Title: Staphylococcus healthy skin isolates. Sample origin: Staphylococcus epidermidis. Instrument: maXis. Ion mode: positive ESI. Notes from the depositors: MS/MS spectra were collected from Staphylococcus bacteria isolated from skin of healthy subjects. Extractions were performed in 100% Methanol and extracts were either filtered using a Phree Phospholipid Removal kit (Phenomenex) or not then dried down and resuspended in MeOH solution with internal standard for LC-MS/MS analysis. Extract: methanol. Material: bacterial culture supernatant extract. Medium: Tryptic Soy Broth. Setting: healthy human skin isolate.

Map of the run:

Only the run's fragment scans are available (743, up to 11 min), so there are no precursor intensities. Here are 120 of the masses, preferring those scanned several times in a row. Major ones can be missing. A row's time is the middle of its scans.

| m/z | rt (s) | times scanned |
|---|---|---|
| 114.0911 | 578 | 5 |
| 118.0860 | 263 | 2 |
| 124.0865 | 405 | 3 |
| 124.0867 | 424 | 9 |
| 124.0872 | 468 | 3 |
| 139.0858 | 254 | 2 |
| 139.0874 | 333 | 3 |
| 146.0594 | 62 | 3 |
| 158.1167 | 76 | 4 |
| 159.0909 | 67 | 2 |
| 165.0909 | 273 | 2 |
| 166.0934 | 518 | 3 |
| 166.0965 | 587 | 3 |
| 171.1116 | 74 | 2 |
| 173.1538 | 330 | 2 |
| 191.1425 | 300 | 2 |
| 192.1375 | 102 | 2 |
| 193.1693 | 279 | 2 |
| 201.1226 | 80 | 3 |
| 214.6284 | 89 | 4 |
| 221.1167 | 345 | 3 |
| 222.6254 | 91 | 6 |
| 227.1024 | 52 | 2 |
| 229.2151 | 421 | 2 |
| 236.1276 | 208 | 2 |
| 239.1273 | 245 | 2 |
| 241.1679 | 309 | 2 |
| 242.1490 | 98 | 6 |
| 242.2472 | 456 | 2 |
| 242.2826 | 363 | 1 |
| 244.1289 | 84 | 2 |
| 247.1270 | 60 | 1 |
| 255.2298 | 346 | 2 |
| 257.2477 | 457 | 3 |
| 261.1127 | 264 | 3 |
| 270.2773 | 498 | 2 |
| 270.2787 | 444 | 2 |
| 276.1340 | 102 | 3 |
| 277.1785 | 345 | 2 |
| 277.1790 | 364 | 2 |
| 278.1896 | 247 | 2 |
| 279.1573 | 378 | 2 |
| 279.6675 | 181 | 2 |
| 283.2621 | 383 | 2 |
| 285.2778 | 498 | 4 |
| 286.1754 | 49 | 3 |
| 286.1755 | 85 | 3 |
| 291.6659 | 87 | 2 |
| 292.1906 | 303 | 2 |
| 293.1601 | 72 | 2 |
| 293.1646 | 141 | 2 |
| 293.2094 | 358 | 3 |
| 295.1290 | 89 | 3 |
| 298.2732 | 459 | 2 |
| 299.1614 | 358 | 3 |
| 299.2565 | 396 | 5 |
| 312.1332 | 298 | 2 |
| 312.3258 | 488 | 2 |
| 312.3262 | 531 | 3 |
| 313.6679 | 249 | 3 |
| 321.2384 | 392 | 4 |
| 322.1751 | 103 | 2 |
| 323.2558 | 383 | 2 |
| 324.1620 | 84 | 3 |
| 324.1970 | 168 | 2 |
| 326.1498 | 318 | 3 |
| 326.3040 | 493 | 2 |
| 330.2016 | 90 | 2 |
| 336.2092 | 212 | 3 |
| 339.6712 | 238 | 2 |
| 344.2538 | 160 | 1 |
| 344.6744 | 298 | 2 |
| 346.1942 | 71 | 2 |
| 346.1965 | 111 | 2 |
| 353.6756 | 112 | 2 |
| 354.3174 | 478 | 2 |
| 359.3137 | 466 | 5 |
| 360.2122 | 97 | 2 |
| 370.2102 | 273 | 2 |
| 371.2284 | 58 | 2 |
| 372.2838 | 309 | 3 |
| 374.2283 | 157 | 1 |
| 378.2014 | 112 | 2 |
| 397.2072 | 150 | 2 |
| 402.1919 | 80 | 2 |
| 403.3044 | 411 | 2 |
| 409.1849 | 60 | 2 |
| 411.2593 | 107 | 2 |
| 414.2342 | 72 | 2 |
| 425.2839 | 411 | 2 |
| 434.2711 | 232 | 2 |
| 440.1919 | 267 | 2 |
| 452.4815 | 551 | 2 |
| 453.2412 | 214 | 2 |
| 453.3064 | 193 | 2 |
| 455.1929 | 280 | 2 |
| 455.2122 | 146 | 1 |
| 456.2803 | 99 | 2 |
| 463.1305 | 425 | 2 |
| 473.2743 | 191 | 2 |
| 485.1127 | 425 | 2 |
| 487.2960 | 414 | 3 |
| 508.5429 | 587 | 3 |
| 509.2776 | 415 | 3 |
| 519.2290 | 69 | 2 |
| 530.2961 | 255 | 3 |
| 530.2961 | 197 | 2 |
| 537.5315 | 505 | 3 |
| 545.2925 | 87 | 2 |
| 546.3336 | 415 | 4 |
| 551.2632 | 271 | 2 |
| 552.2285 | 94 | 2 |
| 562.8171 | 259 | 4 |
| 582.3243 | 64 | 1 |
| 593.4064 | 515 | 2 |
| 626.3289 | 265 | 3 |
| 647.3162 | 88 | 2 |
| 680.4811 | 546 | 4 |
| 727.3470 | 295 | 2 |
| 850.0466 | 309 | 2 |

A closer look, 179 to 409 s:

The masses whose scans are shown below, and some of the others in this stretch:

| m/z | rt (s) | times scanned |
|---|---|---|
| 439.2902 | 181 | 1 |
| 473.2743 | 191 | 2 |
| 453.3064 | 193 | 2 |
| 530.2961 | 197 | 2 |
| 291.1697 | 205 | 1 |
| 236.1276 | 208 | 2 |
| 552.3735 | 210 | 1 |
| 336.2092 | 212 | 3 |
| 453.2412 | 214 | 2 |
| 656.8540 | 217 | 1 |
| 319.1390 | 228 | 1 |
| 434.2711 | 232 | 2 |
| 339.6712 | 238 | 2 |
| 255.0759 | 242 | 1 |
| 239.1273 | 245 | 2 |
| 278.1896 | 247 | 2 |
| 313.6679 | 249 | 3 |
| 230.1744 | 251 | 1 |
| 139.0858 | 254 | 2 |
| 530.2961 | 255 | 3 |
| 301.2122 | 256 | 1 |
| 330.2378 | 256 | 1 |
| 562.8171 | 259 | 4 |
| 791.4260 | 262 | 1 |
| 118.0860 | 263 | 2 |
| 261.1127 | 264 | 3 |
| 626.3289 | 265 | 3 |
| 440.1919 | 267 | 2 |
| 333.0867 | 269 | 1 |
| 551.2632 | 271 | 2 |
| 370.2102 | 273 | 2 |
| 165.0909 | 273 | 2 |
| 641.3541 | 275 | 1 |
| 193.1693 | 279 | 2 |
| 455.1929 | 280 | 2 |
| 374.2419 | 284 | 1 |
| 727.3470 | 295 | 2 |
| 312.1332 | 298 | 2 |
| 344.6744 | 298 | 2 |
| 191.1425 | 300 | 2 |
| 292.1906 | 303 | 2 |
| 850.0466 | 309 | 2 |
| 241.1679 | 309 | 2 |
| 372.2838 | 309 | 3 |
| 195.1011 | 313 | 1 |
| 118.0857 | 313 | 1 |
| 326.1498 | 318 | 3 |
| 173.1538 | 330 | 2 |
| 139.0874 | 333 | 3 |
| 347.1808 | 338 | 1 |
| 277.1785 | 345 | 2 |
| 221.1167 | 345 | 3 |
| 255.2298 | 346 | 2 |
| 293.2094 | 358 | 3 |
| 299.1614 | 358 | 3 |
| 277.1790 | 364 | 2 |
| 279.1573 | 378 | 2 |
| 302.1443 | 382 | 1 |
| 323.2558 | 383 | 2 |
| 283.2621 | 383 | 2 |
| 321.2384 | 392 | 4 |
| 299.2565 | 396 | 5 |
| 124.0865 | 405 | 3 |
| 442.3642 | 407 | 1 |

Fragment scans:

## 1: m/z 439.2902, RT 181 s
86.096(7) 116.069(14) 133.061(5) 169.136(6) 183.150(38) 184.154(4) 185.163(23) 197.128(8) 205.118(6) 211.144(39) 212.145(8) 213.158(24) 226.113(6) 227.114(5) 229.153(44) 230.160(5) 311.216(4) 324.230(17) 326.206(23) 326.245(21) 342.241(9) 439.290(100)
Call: C22H39N4O5+; most likely C22H38N4O5 as [M+H]+. No structure assigned.
Structure candidates for C22H38N4O5 [M+H]+, most likely first: CCC(C)C(N)C(=O)N1CCCC1C(=O)NC(CC(C)C)C(=O)N1CCCC1C(=O)O (in silico): 0.07; CC(C)CC(N)C(=O)N1CCCC1C(=O)NC(CC(C)C)C(=O)N1CCCC1C(=O)O (in silico): 0.06; CCC(C)C(NC(=O)C1CCCN1C(=O)C(N)CC(C)C)C(=O)N1CCCC1C(=O)O (in silico): 0.04; not listed: 0.83

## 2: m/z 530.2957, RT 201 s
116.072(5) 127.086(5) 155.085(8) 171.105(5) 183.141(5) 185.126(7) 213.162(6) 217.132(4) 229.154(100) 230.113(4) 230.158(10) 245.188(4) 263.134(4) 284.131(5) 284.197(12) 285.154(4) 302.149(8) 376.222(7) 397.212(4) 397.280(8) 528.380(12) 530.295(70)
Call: C27H40N5O6+; most likely C27H39N5O6 as [M+H]+. No structure assigned. Likely class: Polypeptides.
Structure candidates for C27H39N5O6 [M+H]+, most likely first: CC(C)CC(NC(=O)C1CCCN1C(=O)C(Cc1ccccc1)NC(=O)C1CCCN1C(=O)CN)C(=O)O: 0.16; CCC(C)C(NC(=O)C1CCCN1C(=O)C(Cc1ccccc1)NC(=O)C1CCCN1C(=O)CN)C(=O)O: 0.13; not listed: 0.71

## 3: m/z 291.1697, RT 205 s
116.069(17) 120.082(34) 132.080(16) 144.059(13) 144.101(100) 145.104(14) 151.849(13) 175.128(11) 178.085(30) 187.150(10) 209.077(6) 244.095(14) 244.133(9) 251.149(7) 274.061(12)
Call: Formula candidates: C16H23N2O3+, score 0.68. If right, neutral C16H22N2O3, [M+H]+. Small ions: 116.069 C5H10NO2+.

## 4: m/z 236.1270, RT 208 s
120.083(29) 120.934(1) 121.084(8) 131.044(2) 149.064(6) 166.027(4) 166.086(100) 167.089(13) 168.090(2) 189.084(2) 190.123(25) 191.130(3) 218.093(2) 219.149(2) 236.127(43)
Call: Ion formula probably C13H18NO3+.
Structure candidates for C13H17NO3 [M+H]+, most likely first: 2-(2-methylpropanoylamino)-3-phenylpropanoic acid, CC(C)C(=O)NC(Cc1ccccc1)C(=O)O: 0.29; Phe-C4:0, CCCC(=O)NC(Cc1ccccc1)C(=O)O: 0.16; not listed: 0.55

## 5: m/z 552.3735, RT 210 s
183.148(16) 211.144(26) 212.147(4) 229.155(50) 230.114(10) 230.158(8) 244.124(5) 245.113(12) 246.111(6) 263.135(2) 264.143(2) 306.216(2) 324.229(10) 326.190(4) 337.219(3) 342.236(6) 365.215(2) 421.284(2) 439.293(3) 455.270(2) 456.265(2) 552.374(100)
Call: Fragments: 324.229 C17H30N3O3+, 245.113 C10H17N2O5+, 230.114 C9H16N3O4+, 229.155 C11H21N2O3+, 211.144 C11H19N2O2+, 183.148 C10H19N2O+. C28H50N5O6+; most likely C28H49N5O6 as [M+H]+. No structure assigned.
Structure candidates for C28H49N5O6 [M+H]+, most likely first: CCC(C)C(N)C(=O)N1CCCC1C(=O)NC(C(=O)N1CCCC1C(=O)NC(C(=O)O)C(C)CC)C(C)CC (in silico): 0.10; CC(C)CC(N)C(=O)N1CCCC1C(=O)NC(CC(C)C)C(=O)N1CCCC1C(=O)NC(CC(C)C)C(=O)O: 0.04; not listed: 0.86

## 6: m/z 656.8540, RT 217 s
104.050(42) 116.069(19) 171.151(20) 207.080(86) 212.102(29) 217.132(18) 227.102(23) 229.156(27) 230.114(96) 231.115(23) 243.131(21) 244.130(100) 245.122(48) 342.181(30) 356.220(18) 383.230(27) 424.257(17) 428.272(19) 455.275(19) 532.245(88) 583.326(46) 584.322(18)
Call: Small ions: 171.151 C9H19N2O+, 116.069 C5H10NO2+.

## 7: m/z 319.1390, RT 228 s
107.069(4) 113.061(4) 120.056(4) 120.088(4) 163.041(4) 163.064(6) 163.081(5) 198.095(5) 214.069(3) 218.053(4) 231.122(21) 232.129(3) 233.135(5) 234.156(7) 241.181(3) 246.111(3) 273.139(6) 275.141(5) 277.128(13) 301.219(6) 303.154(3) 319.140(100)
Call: Neutral losses: C2H2O to 277.128. Small ions: 113.061 C6H9O2+, 107.069 C4H11O3+.

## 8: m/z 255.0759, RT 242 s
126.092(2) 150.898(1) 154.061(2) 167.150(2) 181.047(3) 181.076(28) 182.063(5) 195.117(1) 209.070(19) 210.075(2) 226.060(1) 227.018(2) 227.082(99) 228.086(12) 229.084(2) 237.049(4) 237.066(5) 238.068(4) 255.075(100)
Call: Peaks explained: 237.066 C14H9N2O2+, 227.082 C13H11N2O2+, 209.070 C13H9N2O+, 181.076 C12H9N2+. C14H11N2O3+; most likely C14H10N2O3 as [M+H]+. No structure assigned.
Structure candidates for C14H10N2O3 [M+H]+, most likely first: 9H-Pyrido(3,4-b)indole-3-carboxylic acid, 1-acetyl-, CC(=O)c1nc(C(=O)O)cc2c1[nH]c1ccccc12: 0.15; O=C(O)c1cc2c([nH]c3ccccc32)c(C=CO)n1 (in silico): 0.10; not listed: 0.75

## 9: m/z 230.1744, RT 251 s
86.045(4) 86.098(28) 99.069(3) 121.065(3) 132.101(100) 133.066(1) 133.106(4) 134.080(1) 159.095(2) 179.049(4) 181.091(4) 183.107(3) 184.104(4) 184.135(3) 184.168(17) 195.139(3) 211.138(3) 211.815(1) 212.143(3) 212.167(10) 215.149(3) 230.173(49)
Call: C12H24NO3+; most likely C12H23NO3 as [M+H]+. No structure assigned.

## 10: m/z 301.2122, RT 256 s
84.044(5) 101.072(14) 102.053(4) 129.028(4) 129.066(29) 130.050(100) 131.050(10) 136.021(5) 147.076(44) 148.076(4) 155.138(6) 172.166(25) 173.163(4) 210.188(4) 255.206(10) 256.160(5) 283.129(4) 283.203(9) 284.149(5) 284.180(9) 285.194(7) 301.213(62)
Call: Peaks explained: 147.076 C5H11N2O3+, 130.050 C5H8NO3+, 129.066 C5H9N2O2+. C15H29N2O4+; most likely C15H28N2O4 as [M+H]+. No structure assigned. Likely class: Carboxylic acids and derivatives.

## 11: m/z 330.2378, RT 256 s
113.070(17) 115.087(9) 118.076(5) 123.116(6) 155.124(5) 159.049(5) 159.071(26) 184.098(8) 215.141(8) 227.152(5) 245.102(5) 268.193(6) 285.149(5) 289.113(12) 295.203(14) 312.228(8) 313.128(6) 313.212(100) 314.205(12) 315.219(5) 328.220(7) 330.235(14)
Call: Assigned ions: 313.212 C16H29N2O4+, 113.070 C5H9N2O+. C16H32N3O4+; most likely C16H31N3O4 as [M+H]+. No structure assigned.

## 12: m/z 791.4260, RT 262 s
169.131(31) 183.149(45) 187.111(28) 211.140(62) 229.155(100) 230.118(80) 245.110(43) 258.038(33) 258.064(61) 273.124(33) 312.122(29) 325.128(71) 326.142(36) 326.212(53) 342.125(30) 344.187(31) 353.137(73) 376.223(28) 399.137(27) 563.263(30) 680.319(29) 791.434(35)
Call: Unknown.

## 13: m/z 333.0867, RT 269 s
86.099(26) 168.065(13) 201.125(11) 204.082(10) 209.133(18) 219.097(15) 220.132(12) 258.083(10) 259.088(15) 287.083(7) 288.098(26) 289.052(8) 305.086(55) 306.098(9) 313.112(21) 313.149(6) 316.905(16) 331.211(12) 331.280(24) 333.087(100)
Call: Neutral losses: CH2O2 to 287.083, C2H2O3 to 259.088.

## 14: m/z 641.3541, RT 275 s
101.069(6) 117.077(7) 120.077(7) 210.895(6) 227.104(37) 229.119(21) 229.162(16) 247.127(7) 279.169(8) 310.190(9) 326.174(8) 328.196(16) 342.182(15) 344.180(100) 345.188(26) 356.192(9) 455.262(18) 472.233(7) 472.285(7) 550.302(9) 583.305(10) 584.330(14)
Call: Small ions: 101.069 C4H9N2O+.

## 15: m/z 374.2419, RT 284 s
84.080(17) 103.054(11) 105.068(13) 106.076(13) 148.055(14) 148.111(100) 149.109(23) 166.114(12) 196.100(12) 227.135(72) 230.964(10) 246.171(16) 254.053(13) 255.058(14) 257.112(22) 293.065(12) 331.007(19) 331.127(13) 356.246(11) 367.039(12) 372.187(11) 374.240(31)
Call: Small ions: 84.080 C5H10N+. Often a marker: 84.080 (lysine or pipecolate immonium); isomers are possible.

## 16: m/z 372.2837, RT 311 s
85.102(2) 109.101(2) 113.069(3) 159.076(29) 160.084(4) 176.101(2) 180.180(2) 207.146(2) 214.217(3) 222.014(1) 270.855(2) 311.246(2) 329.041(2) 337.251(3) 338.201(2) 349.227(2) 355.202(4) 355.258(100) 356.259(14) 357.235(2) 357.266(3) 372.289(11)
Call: C19H38N3O4+; most likely C19H37N3O4 as [M+H]+. No structure assigned.

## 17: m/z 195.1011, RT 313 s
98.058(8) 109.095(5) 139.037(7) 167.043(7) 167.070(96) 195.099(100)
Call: C11H15O3+; most likely C11H14O3 as [M+H]+. No structure assigned.
Structure candidates for C11H14O3 [M+H]+, most likely first: Ethyl 4-ethoxybenzoate, CCOC(=O)c1ccc(OCC)cc1: 0.47; 6-methoxy-8-methyl-3,4-dihydro-2H-chromen-7-ol, COc1cc2c(c(C)c1O)OCCC2: 0.07; not listed: 0.46

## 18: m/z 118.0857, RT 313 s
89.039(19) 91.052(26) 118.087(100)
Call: Ion formula C5H12NO2+; adduct and structure open. Possibly formed in the source.

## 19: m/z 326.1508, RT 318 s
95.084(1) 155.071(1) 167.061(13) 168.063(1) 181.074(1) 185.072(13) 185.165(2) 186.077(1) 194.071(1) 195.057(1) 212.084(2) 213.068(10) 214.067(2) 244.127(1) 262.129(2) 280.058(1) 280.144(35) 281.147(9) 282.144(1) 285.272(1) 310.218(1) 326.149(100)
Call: Fragment formulas: 280.144 C17H18N3O+, 185.072 C11H9N2O+. C18H20N3O3+; most likely C18H19N3O3 as [M+H]+. No structure assigned.
Structure candidates for C18H19N3O3 [M+H]+, most likely first: CCC(C)C(NC(=O)c1cc2c(cn1)[nH]c1ccccc12)C(=O)O: 0.12; CCC(C)C(NC(=O)c1nccc2c1[nH]c1ccccc12)C(=O)O (in silico): 0.09; CC(C)CC(NC(=O)c1cc2c(cn1)[nH]c1ccccc12)C(=O)O: 0.05; not listed: 0.74

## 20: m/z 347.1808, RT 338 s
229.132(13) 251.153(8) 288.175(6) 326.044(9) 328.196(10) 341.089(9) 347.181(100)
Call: Ion formula probably C18H28NaO5+. Another ion of the same compound would help confirm this.

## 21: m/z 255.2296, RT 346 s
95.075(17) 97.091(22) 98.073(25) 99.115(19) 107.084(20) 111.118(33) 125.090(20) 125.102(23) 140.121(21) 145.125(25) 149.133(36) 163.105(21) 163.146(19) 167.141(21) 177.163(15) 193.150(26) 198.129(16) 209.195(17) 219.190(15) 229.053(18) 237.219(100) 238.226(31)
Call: Fragments: 237.219 C16H29O+, 111.118 C8H15+. C16H31O2+; most likely C16H30O2 as [M+H]+. No structure assigned.

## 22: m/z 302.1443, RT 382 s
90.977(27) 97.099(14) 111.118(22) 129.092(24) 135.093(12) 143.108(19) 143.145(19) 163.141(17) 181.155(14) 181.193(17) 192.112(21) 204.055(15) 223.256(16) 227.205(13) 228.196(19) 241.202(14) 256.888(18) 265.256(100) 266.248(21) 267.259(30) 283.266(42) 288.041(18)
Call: Small ions: 129.092 C7H13O2+, 111.118 C8H15+, 97.099 C7H13+.

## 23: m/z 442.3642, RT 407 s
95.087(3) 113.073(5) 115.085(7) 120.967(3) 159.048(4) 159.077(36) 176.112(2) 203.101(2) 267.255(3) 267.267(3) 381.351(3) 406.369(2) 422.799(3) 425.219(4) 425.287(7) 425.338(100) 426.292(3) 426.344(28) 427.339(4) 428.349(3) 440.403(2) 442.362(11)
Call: C24H48N3O4+; most likely C24H47N3O4 as [M+H]+. No structure assigned. Likely class: Carboxylic acids and derivatives.
Structure candidates for C24H47N3O4 [M+H]+, most likely first: 5-(carbamoylamino)-2-(octadecanoylamino)pentanoic acid, CCCCCCCCCCCCCCCCCC(=O)NC(CCCNC(N)=O)C(=O)O (in silico): 0.15; not listed: 0.85

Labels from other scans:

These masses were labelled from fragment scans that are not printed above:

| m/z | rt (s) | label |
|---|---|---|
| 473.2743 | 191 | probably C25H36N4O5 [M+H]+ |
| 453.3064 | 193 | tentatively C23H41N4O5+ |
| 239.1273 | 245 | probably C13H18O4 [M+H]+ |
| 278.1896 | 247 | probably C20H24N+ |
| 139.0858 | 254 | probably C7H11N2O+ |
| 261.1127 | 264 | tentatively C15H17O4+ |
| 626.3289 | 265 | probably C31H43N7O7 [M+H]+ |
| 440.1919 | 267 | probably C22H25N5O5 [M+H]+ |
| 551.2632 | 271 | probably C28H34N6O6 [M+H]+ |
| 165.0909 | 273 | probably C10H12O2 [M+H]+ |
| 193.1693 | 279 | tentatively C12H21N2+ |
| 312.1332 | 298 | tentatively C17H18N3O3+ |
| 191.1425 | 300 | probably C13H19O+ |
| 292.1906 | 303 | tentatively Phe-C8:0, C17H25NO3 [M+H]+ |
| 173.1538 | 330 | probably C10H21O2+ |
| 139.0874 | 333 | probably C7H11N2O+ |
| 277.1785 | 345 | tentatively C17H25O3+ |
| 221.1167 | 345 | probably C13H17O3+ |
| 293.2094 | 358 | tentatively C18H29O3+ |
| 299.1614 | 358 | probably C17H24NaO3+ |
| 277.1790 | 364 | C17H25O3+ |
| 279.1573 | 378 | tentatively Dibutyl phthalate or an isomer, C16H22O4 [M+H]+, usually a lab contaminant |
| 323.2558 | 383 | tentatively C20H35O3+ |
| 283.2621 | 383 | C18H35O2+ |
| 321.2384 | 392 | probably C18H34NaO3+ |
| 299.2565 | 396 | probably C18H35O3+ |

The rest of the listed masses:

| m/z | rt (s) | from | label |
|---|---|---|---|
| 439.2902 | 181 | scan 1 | probably C22H38N4O5 [M+H]+ |
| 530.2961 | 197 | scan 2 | probably C27H39N5O6 [M+H]+ |
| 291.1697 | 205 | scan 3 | no label |
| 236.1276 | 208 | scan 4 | tentatively C13H18NO3+ |
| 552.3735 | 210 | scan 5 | probably C28H49N5O6 [M+H]+ |
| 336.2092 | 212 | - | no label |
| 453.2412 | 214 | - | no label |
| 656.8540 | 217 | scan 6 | no label |
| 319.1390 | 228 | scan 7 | no label |
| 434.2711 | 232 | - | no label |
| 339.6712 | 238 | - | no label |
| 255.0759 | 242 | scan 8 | probably C14H10N2O3 [M+H]+ |
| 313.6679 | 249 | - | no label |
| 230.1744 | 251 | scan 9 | probably C12H23NO3 [M+H]+ |
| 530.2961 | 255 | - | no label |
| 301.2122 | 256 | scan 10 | probably C15H28N2O4 [M+H]+ |
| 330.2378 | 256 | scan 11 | probably C16H31N3O4 [M+H]+ |
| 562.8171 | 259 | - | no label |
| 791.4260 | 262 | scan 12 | no label |
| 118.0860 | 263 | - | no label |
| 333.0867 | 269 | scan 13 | no label |
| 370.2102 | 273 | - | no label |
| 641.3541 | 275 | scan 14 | no label |
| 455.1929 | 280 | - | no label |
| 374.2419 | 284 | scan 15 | no label |
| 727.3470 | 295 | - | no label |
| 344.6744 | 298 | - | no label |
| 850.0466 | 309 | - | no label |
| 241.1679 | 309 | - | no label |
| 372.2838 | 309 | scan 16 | probably C19H37N3O4 [M+H]+ |
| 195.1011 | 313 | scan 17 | probably C11H14O3 [M+H]+ |
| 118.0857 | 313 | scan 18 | probably C5H12NO2+ |
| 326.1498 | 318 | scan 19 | probably C18H19N3O3 [M+H]+ |
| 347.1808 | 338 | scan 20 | tentatively C18H28NaO5+ |
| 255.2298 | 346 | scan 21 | probably C16H30O2 [M+H]+ |
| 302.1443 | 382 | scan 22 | no label |
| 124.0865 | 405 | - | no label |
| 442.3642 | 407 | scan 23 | probably C24H47N3O4 [M+H]+ |